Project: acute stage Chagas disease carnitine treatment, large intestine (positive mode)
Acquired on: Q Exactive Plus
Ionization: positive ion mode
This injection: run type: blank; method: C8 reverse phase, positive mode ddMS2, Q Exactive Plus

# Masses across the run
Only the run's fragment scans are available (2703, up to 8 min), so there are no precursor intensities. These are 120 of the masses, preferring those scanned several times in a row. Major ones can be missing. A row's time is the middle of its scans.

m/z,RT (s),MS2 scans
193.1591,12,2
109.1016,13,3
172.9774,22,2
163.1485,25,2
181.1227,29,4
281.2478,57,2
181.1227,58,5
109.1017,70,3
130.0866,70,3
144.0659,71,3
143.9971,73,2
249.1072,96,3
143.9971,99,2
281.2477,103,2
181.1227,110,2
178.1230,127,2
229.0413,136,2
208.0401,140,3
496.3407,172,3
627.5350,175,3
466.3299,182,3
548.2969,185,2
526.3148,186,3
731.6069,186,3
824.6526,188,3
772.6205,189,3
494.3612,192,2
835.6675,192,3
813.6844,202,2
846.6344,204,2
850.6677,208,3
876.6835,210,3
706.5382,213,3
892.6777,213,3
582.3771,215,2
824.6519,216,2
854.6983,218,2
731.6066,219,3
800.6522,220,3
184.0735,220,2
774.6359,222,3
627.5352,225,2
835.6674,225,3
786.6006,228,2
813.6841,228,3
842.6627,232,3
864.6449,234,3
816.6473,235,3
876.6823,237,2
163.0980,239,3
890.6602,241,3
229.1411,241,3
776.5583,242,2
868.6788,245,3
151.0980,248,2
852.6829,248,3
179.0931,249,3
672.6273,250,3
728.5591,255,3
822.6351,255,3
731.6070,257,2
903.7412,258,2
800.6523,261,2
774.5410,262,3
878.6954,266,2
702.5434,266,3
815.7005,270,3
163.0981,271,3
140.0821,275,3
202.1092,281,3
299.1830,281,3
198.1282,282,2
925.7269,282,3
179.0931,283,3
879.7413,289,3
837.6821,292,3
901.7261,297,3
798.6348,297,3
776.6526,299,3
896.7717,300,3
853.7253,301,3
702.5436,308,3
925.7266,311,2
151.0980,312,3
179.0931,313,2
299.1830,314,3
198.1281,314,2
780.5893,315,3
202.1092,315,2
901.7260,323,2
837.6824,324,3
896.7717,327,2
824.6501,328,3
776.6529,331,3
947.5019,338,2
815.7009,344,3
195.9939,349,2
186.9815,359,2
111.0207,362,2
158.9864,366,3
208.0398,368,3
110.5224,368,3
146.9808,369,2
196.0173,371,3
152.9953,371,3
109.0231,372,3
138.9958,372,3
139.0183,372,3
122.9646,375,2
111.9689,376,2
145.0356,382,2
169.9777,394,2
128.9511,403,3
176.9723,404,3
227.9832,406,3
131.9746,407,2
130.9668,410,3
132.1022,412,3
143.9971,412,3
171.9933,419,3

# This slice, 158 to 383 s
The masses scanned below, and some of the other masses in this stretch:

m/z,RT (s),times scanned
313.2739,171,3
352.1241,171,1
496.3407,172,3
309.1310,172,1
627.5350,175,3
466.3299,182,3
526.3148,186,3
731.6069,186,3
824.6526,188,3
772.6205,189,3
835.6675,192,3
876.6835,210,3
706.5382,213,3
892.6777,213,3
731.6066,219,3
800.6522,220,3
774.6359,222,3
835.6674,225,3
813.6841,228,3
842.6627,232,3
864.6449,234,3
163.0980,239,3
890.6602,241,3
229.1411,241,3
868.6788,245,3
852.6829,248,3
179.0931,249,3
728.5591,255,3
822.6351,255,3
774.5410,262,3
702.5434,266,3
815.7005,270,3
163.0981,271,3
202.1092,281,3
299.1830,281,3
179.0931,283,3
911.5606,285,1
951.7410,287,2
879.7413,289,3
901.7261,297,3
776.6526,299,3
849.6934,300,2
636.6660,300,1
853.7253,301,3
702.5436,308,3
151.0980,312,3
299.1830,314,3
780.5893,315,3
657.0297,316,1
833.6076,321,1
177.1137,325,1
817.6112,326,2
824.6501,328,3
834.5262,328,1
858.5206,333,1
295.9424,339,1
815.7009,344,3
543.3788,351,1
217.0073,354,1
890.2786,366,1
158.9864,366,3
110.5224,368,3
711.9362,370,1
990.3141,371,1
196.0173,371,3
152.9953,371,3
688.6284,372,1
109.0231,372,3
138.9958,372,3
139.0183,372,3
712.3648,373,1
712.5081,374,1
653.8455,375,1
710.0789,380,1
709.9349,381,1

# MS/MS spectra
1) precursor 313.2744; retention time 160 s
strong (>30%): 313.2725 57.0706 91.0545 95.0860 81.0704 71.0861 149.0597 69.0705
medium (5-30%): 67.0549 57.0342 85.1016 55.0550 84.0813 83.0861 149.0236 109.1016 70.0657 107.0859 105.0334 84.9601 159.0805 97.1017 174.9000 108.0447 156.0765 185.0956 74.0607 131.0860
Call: Fragments with one fitting formula: 109.1016 C8H13+, 108.0447 C6H6NO+, 107.0859 C8H11+, 105.0334 C7H5O+, 97.1017 C7H13+, 95.0860 C7H11+, 91.0545 C7H7+, 85.1016 C6H13+, 84.0813 C5H10N+, 83.0861 C6H11+, 81.0704 C6H9+, 74.0607 C3H8NO+, 71.0861 C5H11+, 70.0657 C4H8N+, 69.0705 C5H9+, 67.0549 C5H7+.

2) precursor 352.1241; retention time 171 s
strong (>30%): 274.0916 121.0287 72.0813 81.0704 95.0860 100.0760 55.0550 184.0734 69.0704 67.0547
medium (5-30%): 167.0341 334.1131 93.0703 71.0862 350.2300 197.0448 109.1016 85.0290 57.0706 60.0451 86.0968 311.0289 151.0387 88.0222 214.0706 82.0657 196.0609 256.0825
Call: Losses from the precursor: H2O to 334.1131. Fragments with one fitting formula: 109.1016 C8H13+, 100.0760 C5H10NO+, 95.0860 C7H11+, 93.0703 C7H9+, 86.0968 C5H12N+, 85.0290 C4H5O2+, 82.0657 C5H8N+, 81.0704 C6H9+, 72.0813 C4H10N+, 71.0862 C5H11+, 69.0704 C5H9+, 67.0547 C5H7+.

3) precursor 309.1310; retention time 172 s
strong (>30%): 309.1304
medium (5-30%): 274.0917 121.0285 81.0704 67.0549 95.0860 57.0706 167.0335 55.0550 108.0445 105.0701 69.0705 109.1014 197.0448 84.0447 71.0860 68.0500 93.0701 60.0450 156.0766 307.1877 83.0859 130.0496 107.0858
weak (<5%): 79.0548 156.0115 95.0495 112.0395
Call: Fragments with one fitting formula: 112.0395 C5H6NO2+, 109.1014 C8H13+, 108.0445 C6H6NO+, 107.0858 C8H11+, 105.0701 C8H9+, 95.0860 C7H11+, 95.0495 C6H7O+, 93.0701 C7H9+, 84.0447 C4H6NO+, 83.0859 C6H11+, 81.0704 C6H9+, 79.0548 C6H7+, 71.0860 C5H11+, 69.0705 C5H9+, 68.0500 C4H6N+, 67.0549 C5H7+, 60.0450 C2H6NO+.

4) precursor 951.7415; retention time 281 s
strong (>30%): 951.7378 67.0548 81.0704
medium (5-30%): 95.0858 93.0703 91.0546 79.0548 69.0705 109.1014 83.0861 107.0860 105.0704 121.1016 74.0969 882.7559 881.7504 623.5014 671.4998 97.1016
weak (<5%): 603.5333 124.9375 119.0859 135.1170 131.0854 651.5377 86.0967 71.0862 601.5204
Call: Fragments with one fitting formula: 135.1170 C10H15+, 131.0854 C10H11+, 119.0859 C9H11+, 109.1014 C8H13+, 107.0860 C8H11+, 105.0704 C8H9+, 97.1016 C7H13+, 95.0858 C7H11+, 93.0703 C7H9+, 91.0546 C7H7+, 86.0967 C5H12N+, 83.0861 C6H11+, 81.0704 C6H9+, 79.0548 C6H7+, 74.0969 C4H12N+, 71.0862 C5H11+, 69.0705 C5H9+, 67.0548 C5H7+.

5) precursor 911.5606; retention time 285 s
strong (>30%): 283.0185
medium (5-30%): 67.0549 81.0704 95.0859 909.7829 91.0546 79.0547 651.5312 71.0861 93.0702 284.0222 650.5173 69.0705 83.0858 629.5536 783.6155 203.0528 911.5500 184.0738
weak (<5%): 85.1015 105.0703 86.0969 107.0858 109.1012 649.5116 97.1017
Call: Best ion formula, uncertain: C47H85NaO13P+.

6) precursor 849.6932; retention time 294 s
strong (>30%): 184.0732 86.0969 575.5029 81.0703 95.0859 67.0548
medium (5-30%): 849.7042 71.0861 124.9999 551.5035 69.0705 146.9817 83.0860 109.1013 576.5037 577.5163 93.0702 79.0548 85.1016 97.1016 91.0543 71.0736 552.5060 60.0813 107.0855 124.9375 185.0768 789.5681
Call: Fragments with one fitting formula: 109.1013 C8H13+, 107.0855 C8H11+, 97.1016 C7H13+, 95.0859 C7H11+, 93.0702 C7H9+, 91.0543 C7H7+, 86.0969 C5H12N+, 85.1016 C6H13+, 83.0860 C6H11+, 81.0703 C6H9+, 79.0548 C6H7+, 71.0861 C5H11+, 69.0705 C5H9+, 67.0548 C5H7+, 60.0813 C3H10N+.

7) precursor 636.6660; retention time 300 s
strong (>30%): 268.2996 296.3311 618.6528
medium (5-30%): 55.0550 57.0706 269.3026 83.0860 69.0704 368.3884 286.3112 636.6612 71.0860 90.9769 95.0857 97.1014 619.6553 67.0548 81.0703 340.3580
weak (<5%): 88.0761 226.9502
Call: [M+H]+ of C42H85NO2; a weak lead is N-[(2S,3R)-3-hydroxyoctadecan-2-yl]tetracosanamide, CCCCCCCCCCCCCCCCCCCCCCCC(=O)NC(C)C(O)CCCCCCCCCCCCCCC or something close to it. Estimated probability 0.57.
Fragment ions: m/z 55.0550 C4H7+ | m/z 57.0706 C4H9+ | m/z 67.0548 C5H7+ | m/z 69.0704 C5H9+ | m/z 71.0860 C5H11+ | m/z 81.0703 C6H9+ | m/z 83.0860 C6H11+ | m/z 88.0761 C4H10NO+ | m/z 95.0857 C7H11+ | m/z 97.1014 C7H13+ | m/z 268.2996 C18H38N+ | m/z 286.3112 C18H40NO+ | m/z 296.3311 C20H42N+ | m/z 340.3580 C22H46NO+ | m/z 368.3884 C24H50NO+ | m/z 636.6612 precursor

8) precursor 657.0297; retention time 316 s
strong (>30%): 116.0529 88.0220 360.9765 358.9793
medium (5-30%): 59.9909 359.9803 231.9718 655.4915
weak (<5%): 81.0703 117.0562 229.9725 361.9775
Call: Reads as inorganic or metal-containing ion. Estimated probability 0.80.

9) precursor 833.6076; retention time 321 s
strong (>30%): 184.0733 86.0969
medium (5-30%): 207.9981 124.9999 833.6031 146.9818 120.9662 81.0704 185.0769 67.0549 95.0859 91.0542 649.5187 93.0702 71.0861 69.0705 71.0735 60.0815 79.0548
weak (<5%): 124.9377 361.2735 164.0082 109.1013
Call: Fragments with one fitting formula: 95.0859 C7H11+, 93.0702 C7H9+, 91.0542 C7H7+, 86.0969 C5H12N+, 81.0704 C6H9+, 79.0548 C6H7+, 71.0861 C5H11+, 69.0705 C5H9+, 67.0549 C5H7+, 60.0815 C3H10N+.

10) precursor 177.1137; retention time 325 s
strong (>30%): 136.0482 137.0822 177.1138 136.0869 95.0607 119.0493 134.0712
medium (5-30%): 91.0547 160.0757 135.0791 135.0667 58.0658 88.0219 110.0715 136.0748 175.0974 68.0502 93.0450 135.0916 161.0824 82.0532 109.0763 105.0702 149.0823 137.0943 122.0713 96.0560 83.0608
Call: Composition C9H13N4+; not identified further. Estimated probability 0.99.
Fragment ions: m/z 58.0658 C3H8N+ | m/z 68.0502 C4H6N+ | m/z 83.0608 C4H7N2+ (loss of C5H6N2) | m/z 91.0547 C7H7+ (loss of C2H6N4) | m/z 93.0450 C5H5N2+ (loss of C4H8N2) | m/z 95.0607 C5H7N2+ (loss of C4H6N2) | m/z 96.0560 C4H6N3+ (loss of C5H7N) | m/z 109.0763 C6H9N2+ (loss of C3H4N2) | m/z 110.0715 C5H8N3+ (loss of C4H5N) | m/z 122.0713 C6H8N3+ (loss of C3H5N) | m/z 134.0712 C7H8N3+ (loss of C2H5N) | m/z 135.0667 C6H7N4+ (loss of C3H6) | m/z 135.0791 C7H9N3+• | m/z 135.0916 C8H11N2+ (loss of CH2N2) | m/z 136.0748 C6H8N4+• | m/z 136.0869 C7H10N3+ (loss of C2H3N) | m/z 137.0822 C6H9N4+ (loss of C3H4) | m/z 137.0943 C7H11N3+• | m/z 149.0823 C7H9N4+ (loss of C2H4) | m/z 161.0824 C8H9N4+ (loss of CH4) | m/z 177.1138 precursor

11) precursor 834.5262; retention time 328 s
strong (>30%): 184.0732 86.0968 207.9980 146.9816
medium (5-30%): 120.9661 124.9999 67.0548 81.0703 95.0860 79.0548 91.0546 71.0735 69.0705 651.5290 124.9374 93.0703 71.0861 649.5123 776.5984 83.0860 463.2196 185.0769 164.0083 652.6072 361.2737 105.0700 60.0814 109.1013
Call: Best ion formula, uncertain: C44H78NNaO10P+. Another ion of the same compound would help confirm this. Estimated probability 0.88.
Fragment ions: m/z 60.0814 C3H10N+ | m/z 67.0548 C5H7+ | m/z 69.0705 C5H9+ | m/z 71.0861 C5H11+ | m/z 79.0548 C6H7+ | m/z 81.0703 C6H9+ | m/z 83.0860 C6H11+ | m/z 86.0968 C5H12N+ | m/z 91.0546 C7H7+ | m/z 93.0703 C7H9+ | m/z 95.0860 C7H11+ | m/z 105.0700 C8H9+ | m/z 109.1013 C8H13+ | m/z 146.9816 C2H5NaO4P+ | m/z 164.0083 C2H8NNaO4P+ | m/z 207.9980 C3H8NNaO6P+ | m/z 361.2737 C23H37O3+

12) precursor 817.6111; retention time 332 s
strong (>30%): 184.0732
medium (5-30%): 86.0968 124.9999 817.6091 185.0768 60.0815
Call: Fragments with one fitting formula: 86.0968 C5H12N+, 60.0815 C3H10N+.

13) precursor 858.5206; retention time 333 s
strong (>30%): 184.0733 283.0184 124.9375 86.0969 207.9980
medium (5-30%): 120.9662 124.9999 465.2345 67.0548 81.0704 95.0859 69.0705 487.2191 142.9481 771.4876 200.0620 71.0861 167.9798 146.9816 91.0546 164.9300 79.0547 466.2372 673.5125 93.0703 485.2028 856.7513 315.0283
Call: Fragments with one fitting formula: 95.0859 C7H11+, 93.0703 C7H9+, 91.0546 C7H7+, 86.0969 C5H12N+, 81.0704 C6H9+, 79.0547 C6H7+, 71.0861 C5H11+, 69.0705 C5H9+, 67.0548 C5H7+.

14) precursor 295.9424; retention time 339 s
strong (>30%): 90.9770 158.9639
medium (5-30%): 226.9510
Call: Reads as inorganic or metal-containing ion. Estimated probability 0.80.

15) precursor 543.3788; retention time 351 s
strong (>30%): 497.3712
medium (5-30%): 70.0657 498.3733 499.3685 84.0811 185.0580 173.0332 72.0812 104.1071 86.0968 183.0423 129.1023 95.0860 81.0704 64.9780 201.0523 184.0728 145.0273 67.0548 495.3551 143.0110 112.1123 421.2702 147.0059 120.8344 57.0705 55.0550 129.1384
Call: Fragments with one fitting formula: 129.1023 C6H13N2O+, 112.1123 C7H14N+, 104.1071 C5H14NO+, 95.0860 C7H11+, 86.0968 C5H12N+, 84.0811 C5H10N+, 81.0704 C6H9+, 72.0812 C4H10N+, 70.0657 C4H8N+, 67.0548 C5H7+, 57.0705 C4H9+.

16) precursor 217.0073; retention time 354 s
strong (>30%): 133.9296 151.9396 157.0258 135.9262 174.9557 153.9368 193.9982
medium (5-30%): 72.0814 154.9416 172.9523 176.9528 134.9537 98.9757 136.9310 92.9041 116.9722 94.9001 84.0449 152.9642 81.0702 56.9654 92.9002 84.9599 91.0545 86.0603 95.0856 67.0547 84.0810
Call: Reads as inorganic or metal-containing ion. A better scan would help confirm this. Estimated probability 0.78.

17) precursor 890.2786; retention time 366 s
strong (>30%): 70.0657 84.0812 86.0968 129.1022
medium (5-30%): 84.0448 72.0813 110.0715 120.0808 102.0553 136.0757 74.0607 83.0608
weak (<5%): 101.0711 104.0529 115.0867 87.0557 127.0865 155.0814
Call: Fragments with one fitting formula: 136.0757 C8H10NO+, 129.1022 C6H13N2O+, 120.0808 C8H10N+, 110.0715 C5H8N3+, 102.0553 C4H8NO2+, 86.0968 C5H12N+, 84.0812 C5H10N+, 84.0448 C4H6NO+, 83.0608 C4H7N2+, 74.0607 C3H8NO+, 72.0813 C4H10N+, 70.0657 C4H8N+.

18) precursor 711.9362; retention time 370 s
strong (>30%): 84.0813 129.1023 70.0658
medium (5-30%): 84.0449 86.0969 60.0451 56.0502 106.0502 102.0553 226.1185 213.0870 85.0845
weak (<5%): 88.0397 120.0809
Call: Fragments with one fitting formula: 129.1023 C6H13N2O+, 106.0502 C3H8NO3+, 102.0553 C4H8NO2+, 86.0969 C5H12N+, 84.0813 C5H10N+, 84.0449 C4H6NO+, 70.0658 C4H8N+.

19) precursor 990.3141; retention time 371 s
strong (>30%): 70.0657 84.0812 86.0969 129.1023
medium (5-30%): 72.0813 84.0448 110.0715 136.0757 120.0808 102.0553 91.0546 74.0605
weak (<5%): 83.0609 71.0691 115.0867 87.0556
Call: Fragments with one fitting formula: 136.0757 C8H10NO+, 129.1023 C6H13N2O+, 120.0808 C8H10N+, 110.0715 C5H8N3+, 102.0553 C4H8NO2+, 91.0546 C7H7+, 86.0969 C5H12N+, 84.0812 C5H10N+, 84.0448 C4H6NO+, 74.0605 C3H8NO+, 72.0813 C4H10N+, 70.0657 C4H8N+.

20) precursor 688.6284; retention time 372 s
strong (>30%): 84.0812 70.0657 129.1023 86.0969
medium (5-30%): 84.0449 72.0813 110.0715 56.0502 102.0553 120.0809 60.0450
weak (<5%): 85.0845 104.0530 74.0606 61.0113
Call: Fragments with one fitting formula: 129.1023 C6H13N2O+, 120.0809 C8H10N+, 110.0715 C5H8N3+, 102.0553 C4H8NO2+, 86.0969 C5H12N+, 84.0812 C5H10N+, 84.0449 C4H6NO+, 72.0813 C4H10N+, 70.0657 C4H8N+, 60.0450 C2H6NO+.

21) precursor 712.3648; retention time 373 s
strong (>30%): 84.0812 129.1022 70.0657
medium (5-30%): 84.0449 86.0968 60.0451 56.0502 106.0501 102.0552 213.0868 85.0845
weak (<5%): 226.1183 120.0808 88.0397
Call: Fragments with one fitting formula: 129.1022 C6H13N2O+, 106.0501 C3H8NO3+, 102.0552 C4H8NO2+, 86.0968 C5H12N+, 84.0812 C5H10N+, 84.0449 C4H6NO+, 70.0657 C4H8N+, 60.0451 C2H6NO+.

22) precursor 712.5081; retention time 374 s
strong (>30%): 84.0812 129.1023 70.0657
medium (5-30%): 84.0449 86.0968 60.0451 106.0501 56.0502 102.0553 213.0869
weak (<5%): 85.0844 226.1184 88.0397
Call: Fragments with one fitting formula: 129.1023 C6H13N2O+, 106.0501 C3H8NO3+, 102.0553 C4H8NO2+, 86.0968 C5H12N+, 84.0812 C5H10N+, 84.0449 C4H6NO+, 70.0657 C4H8N+, 60.0451 C2H6NO+.

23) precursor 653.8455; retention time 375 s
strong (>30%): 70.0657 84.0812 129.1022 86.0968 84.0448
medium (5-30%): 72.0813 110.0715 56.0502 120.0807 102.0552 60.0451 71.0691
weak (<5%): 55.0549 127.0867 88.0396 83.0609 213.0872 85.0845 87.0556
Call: Fragments with one fitting formula: 129.1022 C6H13N2O+, 120.0807 C8H10N+, 110.0715 C5H8N3+, 102.0552 C4H8NO2+, 86.0968 C5H12N+, 84.0812 C5H10N+, 84.0448 C4H6NO+, 72.0813 C4H10N+, 70.0657 C4H8N+, 60.0451 C2H6NO+.

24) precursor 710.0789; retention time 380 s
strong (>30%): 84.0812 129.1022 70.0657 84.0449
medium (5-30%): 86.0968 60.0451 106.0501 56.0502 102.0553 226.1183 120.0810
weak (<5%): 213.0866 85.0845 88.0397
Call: Fragments with one fitting formula: 129.1022 C6H13N2O+, 120.0810 C8H10N+, 106.0501 C3H8NO3+, 102.0553 C4H8NO2+, 86.0968 C5H12N+, 84.0812 C5H10N+, 84.0449 C4H6NO+, 70.0657 C4H8N+, 60.0451 C2H6NO+.

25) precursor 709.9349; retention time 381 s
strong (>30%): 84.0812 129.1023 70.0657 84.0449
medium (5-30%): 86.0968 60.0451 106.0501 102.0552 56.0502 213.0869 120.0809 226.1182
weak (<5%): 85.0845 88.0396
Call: Fragments with one fitting formula: 129.1023 C6H13N2O+, 120.0809 C8H10N+, 106.0501 C3H8NO3+, 102.0552 C4H8NO2+, 86.0968 C5H12N+, 84.0812 C5H10N+, 84.0449 C4H6NO+, 70.0657 C4H8N+, 60.0451 C2H6NO+.

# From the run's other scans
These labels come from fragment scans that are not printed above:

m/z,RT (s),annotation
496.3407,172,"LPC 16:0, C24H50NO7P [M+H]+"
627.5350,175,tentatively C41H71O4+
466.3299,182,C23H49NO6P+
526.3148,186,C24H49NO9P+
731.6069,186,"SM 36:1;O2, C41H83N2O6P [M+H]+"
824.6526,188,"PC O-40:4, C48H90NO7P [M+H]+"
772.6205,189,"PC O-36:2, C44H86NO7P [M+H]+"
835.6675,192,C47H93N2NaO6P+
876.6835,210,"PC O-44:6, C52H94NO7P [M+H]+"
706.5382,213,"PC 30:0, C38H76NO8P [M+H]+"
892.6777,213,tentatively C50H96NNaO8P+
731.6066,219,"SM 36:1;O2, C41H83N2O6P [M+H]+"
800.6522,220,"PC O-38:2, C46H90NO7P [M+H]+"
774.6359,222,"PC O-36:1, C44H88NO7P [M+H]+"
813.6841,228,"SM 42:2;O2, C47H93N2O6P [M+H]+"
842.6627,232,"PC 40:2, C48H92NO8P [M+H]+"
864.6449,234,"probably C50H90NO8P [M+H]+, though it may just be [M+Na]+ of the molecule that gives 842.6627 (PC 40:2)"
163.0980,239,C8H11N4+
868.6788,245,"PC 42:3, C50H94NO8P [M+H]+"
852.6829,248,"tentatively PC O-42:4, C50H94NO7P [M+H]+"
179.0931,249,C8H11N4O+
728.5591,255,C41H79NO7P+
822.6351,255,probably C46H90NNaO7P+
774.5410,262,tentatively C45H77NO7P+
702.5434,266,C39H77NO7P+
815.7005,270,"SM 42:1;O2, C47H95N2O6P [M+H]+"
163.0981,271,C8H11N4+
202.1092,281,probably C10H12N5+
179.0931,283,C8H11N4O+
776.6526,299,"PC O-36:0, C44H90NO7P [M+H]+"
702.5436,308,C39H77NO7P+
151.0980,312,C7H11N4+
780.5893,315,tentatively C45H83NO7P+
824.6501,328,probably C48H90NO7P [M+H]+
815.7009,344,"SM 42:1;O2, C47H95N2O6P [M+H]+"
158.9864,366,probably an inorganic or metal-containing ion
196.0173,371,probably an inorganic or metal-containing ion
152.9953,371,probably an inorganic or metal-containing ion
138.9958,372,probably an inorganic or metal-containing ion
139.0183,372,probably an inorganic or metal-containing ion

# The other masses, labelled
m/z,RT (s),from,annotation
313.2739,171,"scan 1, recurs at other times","unknown (perhaps background, or a peak's tail)"
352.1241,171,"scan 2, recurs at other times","unknown (perhaps background, or a peak's tail)"
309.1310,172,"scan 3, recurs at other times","unknown (perhaps background, or a peak's tail)"
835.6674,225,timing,probably [M+Na]+ of the molecule that gives 813.6841 (SM 42:2;O2)
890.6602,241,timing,probably [M+Na]+ of the molecule that gives 868.6788 (PC 42:3)
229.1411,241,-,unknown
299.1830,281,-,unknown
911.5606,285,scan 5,tentatively C47H85NaO13P+
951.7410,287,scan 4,unknown
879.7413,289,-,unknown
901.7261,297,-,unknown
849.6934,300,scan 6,unknown
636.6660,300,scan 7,"tentatively N-[(2S,3R)-3-hydroxyoctadecan-2-yl]tetracosanamide or an isomer, C42H85NO2 [M+H]+"
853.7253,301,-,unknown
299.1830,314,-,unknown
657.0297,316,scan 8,probably an inorganic or metal-containing ion
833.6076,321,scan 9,unknown
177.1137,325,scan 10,C9H13N4+
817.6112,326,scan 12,unknown
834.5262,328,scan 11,tentatively C44H78NNaO10P+
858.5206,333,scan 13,unknown
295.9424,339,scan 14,probably an inorganic or metal-containing ion
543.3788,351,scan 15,unknown
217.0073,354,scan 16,probably an inorganic or metal-containing ion
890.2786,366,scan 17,unknown
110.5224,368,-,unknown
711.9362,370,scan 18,unknown
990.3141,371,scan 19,unknown
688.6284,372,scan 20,unknown
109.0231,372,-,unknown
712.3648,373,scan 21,unknown
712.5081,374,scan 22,unknown
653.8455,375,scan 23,unknown
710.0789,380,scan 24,unknown
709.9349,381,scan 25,unknown

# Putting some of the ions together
- At 228 s, 2 masses probably come from one molecule, SM 42:2;O2 (C47H93N2O6P): 813.6841 [M+H]+ and 835.6674 [M+Na]+.
- At 245 s, 2 masses probably come from one molecule, PC 42:3 (C50H94NO8P): 868.6788 [M+H]+ and 890.6602 [M+Na]+.